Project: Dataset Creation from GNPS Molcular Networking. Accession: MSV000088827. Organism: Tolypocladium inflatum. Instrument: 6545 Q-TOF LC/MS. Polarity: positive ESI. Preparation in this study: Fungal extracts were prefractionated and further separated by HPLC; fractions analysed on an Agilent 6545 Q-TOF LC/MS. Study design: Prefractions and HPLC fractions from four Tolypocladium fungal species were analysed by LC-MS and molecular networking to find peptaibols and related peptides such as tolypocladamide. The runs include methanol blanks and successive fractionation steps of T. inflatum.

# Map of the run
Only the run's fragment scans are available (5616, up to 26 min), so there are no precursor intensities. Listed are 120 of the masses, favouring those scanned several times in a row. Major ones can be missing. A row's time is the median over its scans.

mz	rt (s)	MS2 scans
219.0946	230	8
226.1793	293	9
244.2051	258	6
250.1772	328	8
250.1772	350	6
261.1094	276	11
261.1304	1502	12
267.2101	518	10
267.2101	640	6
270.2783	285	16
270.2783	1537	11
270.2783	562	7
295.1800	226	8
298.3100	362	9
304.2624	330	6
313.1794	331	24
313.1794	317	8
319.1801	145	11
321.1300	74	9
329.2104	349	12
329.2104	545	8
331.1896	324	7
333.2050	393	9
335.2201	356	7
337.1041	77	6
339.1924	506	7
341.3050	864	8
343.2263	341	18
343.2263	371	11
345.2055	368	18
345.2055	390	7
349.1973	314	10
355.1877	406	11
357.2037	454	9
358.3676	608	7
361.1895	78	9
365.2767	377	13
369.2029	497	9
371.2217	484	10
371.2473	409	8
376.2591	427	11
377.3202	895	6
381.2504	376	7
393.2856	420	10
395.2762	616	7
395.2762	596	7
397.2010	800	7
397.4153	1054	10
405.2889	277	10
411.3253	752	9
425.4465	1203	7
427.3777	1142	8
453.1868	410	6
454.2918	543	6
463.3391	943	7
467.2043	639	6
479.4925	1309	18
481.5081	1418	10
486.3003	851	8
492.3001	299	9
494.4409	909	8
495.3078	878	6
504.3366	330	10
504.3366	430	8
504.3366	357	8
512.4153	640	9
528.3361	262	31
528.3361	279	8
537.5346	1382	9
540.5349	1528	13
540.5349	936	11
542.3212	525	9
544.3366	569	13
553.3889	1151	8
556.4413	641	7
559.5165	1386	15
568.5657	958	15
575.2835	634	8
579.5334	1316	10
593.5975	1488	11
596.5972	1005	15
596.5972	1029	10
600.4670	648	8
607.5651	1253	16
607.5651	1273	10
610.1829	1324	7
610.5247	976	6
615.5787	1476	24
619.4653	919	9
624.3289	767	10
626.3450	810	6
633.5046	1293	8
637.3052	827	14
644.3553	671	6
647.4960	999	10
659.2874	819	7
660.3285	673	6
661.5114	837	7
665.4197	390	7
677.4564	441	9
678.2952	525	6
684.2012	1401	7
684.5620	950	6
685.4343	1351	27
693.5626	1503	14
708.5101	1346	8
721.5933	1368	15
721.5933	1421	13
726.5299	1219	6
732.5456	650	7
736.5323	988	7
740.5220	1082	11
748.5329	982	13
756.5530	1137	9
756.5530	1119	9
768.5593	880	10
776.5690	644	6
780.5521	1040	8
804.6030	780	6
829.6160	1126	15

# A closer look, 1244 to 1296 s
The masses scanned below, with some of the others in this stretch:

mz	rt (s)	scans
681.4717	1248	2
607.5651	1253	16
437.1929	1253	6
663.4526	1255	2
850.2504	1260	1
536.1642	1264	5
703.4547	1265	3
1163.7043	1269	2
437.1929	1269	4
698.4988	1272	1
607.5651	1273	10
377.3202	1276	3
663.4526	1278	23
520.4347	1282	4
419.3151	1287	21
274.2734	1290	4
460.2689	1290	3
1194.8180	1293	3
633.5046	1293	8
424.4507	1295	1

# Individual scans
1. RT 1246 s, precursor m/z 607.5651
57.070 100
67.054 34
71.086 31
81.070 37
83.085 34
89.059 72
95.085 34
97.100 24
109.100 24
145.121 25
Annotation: Likely formula C39H76O5 ([M+H-H2O]+, ion C39H75O4+). Class: Glycerolipids.
Peak formulas, by exact mass:
- m/z 109.100 C8H13+
- m/z 95.085 C7H11+
- m/z 83.085 C6H11+
- m/z 81.070 C6H9+
- m/z 71.086 C5H11+
- m/z 67.054 C5H7+
- m/z 57.070 C4H9+

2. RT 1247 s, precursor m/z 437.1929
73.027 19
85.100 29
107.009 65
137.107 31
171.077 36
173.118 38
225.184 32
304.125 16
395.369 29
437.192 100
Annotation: Best ion formula, uncertain: C24H30NaO6+. This scan alone may not settle the call.

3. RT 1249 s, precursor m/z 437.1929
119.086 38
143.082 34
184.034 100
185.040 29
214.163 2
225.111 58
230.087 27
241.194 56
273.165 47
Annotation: Likely Eplerenone, COC(=O)C1CC2=CC(=O)CCC2(C)C23OC2CC2(C)C(CCC24CCC(=O)O4)C13 (C24H30O6, [M+Na]+). This scan alone may not settle the call.
Peak formulas, by exact mass:
- m/z 241.194 C18H25+
- m/z 225.111 C12H17O4+
- m/z 119.086 C9H11+
Ranked candidates for C24H30O6 [M+Na]+:
- Eplerenone, COC(=O)C1CC2=CC(=O)CCC2(C)C23OC2CC2(C)C(CCC24CCC(=O)O4)C13 (0.81)
- something else (0.19)

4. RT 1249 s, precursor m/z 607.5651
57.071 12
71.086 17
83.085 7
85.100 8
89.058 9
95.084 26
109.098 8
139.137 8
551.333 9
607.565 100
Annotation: Best ion formula, uncertain: C39H75O4+.

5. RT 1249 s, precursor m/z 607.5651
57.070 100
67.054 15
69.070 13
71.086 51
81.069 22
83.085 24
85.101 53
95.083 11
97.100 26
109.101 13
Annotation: Likely formula C39H76O5 ([M+H-H2O]+, ion C39H75O4+). Class: Glycerolipids.
Peak formulas, by exact mass:
- m/z 109.101 C8H13+
- m/z 85.101 C6H13+
- m/z 83.085 C6H11+
- m/z 81.069 C6H9+
- m/z 71.086 C5H11+
- m/z 69.070 C5H9+
- m/z 67.054 C5H7+
- m/z 57.070 C4H9+

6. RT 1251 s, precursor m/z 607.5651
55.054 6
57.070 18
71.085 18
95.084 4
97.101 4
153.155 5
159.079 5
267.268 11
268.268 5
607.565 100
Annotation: Best ion formula, uncertain: C39H75O4+.

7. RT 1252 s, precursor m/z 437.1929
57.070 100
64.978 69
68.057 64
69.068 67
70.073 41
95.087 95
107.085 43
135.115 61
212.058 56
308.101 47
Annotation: Best ion formula, uncertain: C24H30NaO6+. This scan alone may not settle the call.

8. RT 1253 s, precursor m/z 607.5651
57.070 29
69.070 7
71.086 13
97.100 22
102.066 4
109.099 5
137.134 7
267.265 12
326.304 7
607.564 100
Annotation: Best ion formula, uncertain: C39H75O4+.
Peak formulas, by exact mass:
- m/z 607.564 C39H75O4+ (precursor)
- m/z 97.100 C7H13+
- m/z 71.086 C5H11+
- m/z 69.070 C5H9+
- m/z 57.070 C4H9+

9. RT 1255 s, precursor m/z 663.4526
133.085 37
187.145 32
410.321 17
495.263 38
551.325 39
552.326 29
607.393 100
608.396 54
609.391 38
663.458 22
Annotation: The ion is C42H64O4P+. This scan alone may not settle the call.

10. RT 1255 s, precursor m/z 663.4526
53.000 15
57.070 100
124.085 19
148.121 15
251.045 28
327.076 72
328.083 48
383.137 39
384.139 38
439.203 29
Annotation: The ion is C42H64O4P+. This scan alone may not settle the call.

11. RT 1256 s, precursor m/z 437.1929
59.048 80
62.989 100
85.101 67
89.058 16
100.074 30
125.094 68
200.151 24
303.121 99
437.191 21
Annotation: Best ion formula, uncertain: C24H30NaO6+. This scan alone may not settle the call.

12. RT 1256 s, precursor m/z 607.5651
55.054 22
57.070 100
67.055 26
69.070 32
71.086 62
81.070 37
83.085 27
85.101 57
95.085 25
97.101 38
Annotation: Likely formula C39H76O5 ([M+H-H2O]+, ion C39H75O4+).
Peak formulas, by exact mass:
- m/z 97.101 C7H13+
- m/z 95.085 C7H11+
- m/z 85.101 C6H13+
- m/z 83.085 C6H11+
- m/z 81.070 C6H9+
- m/z 71.086 C5H11+
- m/z 69.070 C5H9+
- m/z 67.055 C5H7+
- m/z 57.070 C4H9+
- m/z 55.054 C4H7+

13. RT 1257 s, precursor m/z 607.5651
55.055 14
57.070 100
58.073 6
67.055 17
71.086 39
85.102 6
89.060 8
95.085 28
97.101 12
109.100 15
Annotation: Likely formula C39H76O5 ([M+H-H2O]+, ion C39H75O4+). Class: Glycerolipids.
Peak formulas, by exact mass:
- m/z 109.100 C8H13+
- m/z 97.101 C7H13+
- m/z 95.085 C7H11+
- m/z 85.102 C6H13+
- m/z 71.086 C5H11+
- m/z 67.055 C5H7+
- m/z 57.070 C4H9+
- m/z 55.055 C4H7+

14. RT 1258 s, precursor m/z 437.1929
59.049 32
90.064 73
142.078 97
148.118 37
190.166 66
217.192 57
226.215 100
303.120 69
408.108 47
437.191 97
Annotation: Best ion formula, uncertain: C24H30NaO6+. This scan alone may not settle the call.

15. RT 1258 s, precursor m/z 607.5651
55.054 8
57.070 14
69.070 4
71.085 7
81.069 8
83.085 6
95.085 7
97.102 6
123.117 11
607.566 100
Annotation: Best ion formula, uncertain: C39H75O4+.
Peak formulas, by exact mass:
- m/z 607.566 C39H75O4+ (precursor)
- m/z 123.117 C9H15+
- m/z 95.085 C7H11+
- m/z 83.085 C6H11+
- m/z 81.069 C6H9+
- m/z 71.085 C5H11+
- m/z 69.070 C5H9+
- m/z 57.070 C4H9+
- m/z 55.054 C4H7+

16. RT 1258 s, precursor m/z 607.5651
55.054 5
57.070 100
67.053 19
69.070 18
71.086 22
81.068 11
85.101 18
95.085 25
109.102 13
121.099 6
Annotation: Likely formula C39H76O5 ([M+H-H2O]+, ion C39H75O4+).
Peak formulas, by exact mass:
- m/z 95.085 C7H11+
- m/z 85.101 C6H13+
- m/z 71.086 C5H11+
- m/z 69.070 C5H9+
- m/z 67.053 C5H7+
- m/z 57.070 C4H9+
- m/z 55.054 C4H7+

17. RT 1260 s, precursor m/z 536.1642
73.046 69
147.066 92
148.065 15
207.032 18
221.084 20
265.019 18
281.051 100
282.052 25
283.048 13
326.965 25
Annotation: Reads as siloxane background ion.

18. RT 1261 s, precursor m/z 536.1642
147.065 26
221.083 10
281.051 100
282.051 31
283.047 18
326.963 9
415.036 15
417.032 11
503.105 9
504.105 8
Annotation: Reads as siloxane background ion.

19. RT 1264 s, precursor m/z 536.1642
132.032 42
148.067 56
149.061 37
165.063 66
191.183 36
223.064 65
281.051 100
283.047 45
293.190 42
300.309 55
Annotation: Reads as siloxane background ion. This scan alone may not settle the call.

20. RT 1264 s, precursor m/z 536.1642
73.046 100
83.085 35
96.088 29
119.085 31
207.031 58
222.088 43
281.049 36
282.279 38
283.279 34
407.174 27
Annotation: Reads as siloxane background ion. This scan alone may not settle the call.

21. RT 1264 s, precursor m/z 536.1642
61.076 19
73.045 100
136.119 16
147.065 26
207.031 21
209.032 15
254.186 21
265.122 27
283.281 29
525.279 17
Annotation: Reads as siloxane background ion. This scan alone may not settle the call.

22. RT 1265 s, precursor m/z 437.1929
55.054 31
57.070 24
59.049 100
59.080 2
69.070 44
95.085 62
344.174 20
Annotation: Best ion formula, uncertain: C24H30NaO6+. This scan alone may not settle the call.
Peak formulas, by exact mass:
- m/z 344.174 C22H25NaO2+•
- m/z 95.085 C7H11+
- m/z 69.070 C5H9+
- m/z 59.049 C3H7O+
- m/z 57.070 C4H9+
- m/z 55.054 C4H7+
Ranked candidates for C24H30O6 [M+Na]+:
- Eplerenone, COC(=O)C1CC2=CC(=O)CCC2(C)C23OC2CC2(C)C(CCC24CCC(=O)O4)C13 (0.26)
- something else (0.74)

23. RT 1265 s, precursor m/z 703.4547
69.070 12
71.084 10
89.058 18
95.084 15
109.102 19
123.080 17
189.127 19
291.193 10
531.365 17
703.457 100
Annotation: Fragments with one fitting formula: 123.080 C8H11O+, 69.070 C5H9+.

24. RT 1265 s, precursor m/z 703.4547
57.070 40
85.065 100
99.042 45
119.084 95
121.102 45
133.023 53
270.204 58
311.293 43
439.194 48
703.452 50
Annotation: Fragments with one fitting formula: 85.065 C5H9O+, 57.070 C4H9+.

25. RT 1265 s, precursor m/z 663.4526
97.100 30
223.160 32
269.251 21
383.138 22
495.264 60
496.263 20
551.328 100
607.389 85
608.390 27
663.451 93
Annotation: Tentatively Tris(2,4-di-tert-butylphenyl)phosphate, CC(C)(C)c1ccc(OP(=O)(Oc2ccc(C(C)(C)C)cc2C(C)(C)C)Oc2ccc(C(C)(C)C)cc2C(C)(C)C)c(C(C)(C)C)c1 or a related isomer (C42H63O4P, [M+H]+). Class: Organic phosphoric acids and derivatives.
Peak formulas, by exact mass:
- m/z 663.451 C42H64O4P+ (precursor)
- m/z 607.389 C38H56O4P+ loss of C4H8
- m/z 551.328 C34H48O4P+
- m/z 495.264 C30H40O4P+
- m/z 97.100 C7H13+
Ranked candidates for C42H63O4P [M+H]+:
- Tris(2,4-di-tert-butylphenyl)phosphate, CC(C)(C)c1ccc(OP(=O)(Oc2ccc(C(C)(C)C)cc2C(C)(C)C)Oc2ccc(C(C)(C)C)cc2C(C)(C)C)c(C(C)(C)C)c1 (0.40)
- something else (0.60)

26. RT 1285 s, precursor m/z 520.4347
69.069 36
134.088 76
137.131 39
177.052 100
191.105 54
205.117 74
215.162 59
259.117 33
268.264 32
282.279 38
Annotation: Best ion formula, uncertain: C32H58NO4+. This scan alone may not settle the call. Some main peaks are unassigned, so the spectrum may be mixed.

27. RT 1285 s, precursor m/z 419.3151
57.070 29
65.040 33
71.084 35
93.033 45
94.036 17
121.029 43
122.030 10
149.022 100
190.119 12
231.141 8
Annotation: Likely formula C26H42O4 ([M+H]+, ion C26H43O4+). Class: Benzene and substituted derivatives. This scan alone may not settle the call.
Peak formulas, by exact mass:
- m/z 149.022 C8H5O3+
- m/z 121.029 C7H5O2+
- m/z 93.033 C6H5O+
- m/z 57.070 C4H9+
Ranked candidates for C26H42O4 [M+H]+:
- Diisononyl phthalate, CC(C)CCCCCCOC(=O)c1ccccc1C(=O)OCCCCCCC(C)C (0.05)
- CC(C)CCCCCCCCOC(=O)c1ccccc1C(=O)OCCCCC(C)C (0.05)
- something else (0.90)

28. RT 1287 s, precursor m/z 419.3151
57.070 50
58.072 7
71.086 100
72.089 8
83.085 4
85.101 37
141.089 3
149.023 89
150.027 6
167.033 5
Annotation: Fragments with one fitting formula: 149.023 C8H5O3+, 85.101 C6H13+, 71.086 C5H11+. Possible markers: 149.023 (phthalate).

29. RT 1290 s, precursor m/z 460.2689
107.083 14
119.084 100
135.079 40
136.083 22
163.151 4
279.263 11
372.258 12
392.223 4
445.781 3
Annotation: Best ion formula, uncertain: C26H38NO6+. This scan alone may not settle the call.

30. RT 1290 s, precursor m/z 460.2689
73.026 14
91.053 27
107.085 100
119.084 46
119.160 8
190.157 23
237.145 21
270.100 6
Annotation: Best ion formula, uncertain: C26H38NO6+. This scan alone may not settle the call.
Peak formulas, by exact mass:
- m/z 107.085 C8H11+
- m/z 91.053 C7H7+

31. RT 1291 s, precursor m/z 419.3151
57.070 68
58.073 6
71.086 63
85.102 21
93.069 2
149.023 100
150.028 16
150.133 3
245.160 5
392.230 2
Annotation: Ranked ion formulas (unconfirmed): C26H43O4+, score 0.88. If right, neutral C26H42O4, [M+H]+. Under C26H43O4+: assigned ions: 149.023 C8H5O3+, 71.086 C5H11+, 57.070 C4H9+. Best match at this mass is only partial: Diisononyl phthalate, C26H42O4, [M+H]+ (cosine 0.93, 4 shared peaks).

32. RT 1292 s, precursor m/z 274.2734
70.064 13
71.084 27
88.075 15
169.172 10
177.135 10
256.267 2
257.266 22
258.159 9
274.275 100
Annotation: The ion is C16H36NO2+.

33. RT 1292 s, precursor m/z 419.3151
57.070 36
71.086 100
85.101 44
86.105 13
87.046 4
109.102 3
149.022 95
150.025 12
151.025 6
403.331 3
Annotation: Fragments with one fitting formula: 71.086 C5H11+, 57.070 C4H9+.

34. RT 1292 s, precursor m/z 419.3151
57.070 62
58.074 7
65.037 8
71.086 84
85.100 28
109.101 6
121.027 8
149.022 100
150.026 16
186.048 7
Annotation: Likely formula C26H42O4 ([M+H]+, ion C26H43O4+). This scan alone may not settle the call.
Peak formulas, by exact mass:
- m/z 121.027 C7H5O2+
- m/z 109.101 C8H13+
- m/z 85.100 C6H13+
- m/z 71.086 C5H11+
- m/z 57.070 C4H9+
Ranked candidates for C26H42O4 [M+H]+:
- Diisononyl phthalate, CC(C)CCCCCCOC(=O)c1ccccc1C(=O)OCCCCCCC(C)C (0.27)
- bis(3,3,5-trimethylhexyl) benzene-1,2-dicarboxylate, CC(C)CC(C)(C)CCOC(=O)c1ccccc1C(=O)OCCC(C)(C)CC(C)C (0.03)
- Octyl decyl phthalate, CCCCCCCCCCOC(=O)c1ccccc1C(=O)OCCCCCCCC (0.03)
- something else (0.67)

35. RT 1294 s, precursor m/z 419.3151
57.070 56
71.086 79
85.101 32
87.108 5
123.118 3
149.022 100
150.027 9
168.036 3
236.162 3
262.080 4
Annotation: Fragments with one fitting formula: 85.101 C6H13+, 71.086 C5H11+, 57.070 C4H9+.

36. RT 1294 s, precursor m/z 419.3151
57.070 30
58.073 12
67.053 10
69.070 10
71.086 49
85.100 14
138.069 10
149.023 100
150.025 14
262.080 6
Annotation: Likely formula C26H42O4 ([M+H]+, ion C26H43O4+). Class: Benzene and substituted derivatives. This scan alone may not settle the call.
Peak formulas, by exact mass:
- m/z 149.023 C8H5O3+
- m/z 85.100 C6H13+
- m/z 71.086 C5H11+
- m/z 69.070 C5H9+
- m/z 57.070 C4H9+
Ranked candidates for C26H42O4 [M+H]+:
- Diisononyl phthalate, CC(C)CCCCCCOC(=O)c1ccccc1C(=O)OCCCCCCC(C)C (0.27)
- bis(3,3,5-trimethylhexyl) benzene-1,2-dicarboxylate, CC(C)CC(C)(C)CCOC(=O)c1ccccc1C(=O)OCCC(C)(C)CC(C)C (0.03)
- Octyl decyl phthalate, CCCCCCCCCCOC(=O)c1ccccc1C(=O)OCCCCCCCC (0.03)
- something else (0.67)

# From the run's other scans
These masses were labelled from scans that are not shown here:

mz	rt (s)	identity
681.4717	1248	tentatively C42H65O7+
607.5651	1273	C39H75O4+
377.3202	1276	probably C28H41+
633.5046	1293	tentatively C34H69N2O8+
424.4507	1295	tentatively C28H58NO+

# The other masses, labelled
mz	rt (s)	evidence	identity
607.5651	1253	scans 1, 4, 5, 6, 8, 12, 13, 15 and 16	probably C39H76O5 [M+H-H2O]+
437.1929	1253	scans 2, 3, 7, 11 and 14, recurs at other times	likely Eplerenone, C24H30O6 [M+Na]+ (perhaps background, or a peak's tail)
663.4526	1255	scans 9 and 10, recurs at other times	probably C42H64O4P+ (perhaps background, or a peak's tail)
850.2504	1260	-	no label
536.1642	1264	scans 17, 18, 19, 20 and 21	probably a siloxane background ion
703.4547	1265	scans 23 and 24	no label
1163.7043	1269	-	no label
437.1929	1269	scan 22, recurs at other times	tentatively C24H30NaO6+ (perhaps background, or a peak's tail)
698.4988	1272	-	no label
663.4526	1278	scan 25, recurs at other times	tentatively Tris(2,4-di-tert-butylphenyl)phosphate or an isomer, C42H63O4P [M+H]+, usually a lab contaminant (perhaps background, or a peak's tail)
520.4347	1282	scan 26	tentatively C32H58NO4+ (the spectrum may be mixed)
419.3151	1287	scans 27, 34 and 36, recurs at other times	probably C26H42O4 [M+H]+ (perhaps background, or a peak's tail)
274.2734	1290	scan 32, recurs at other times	probably C16H36NO2+ (perhaps background, or a peak's tail)
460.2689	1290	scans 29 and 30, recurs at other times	tentatively C26H38NO6+ (perhaps background, or a peak's tail)
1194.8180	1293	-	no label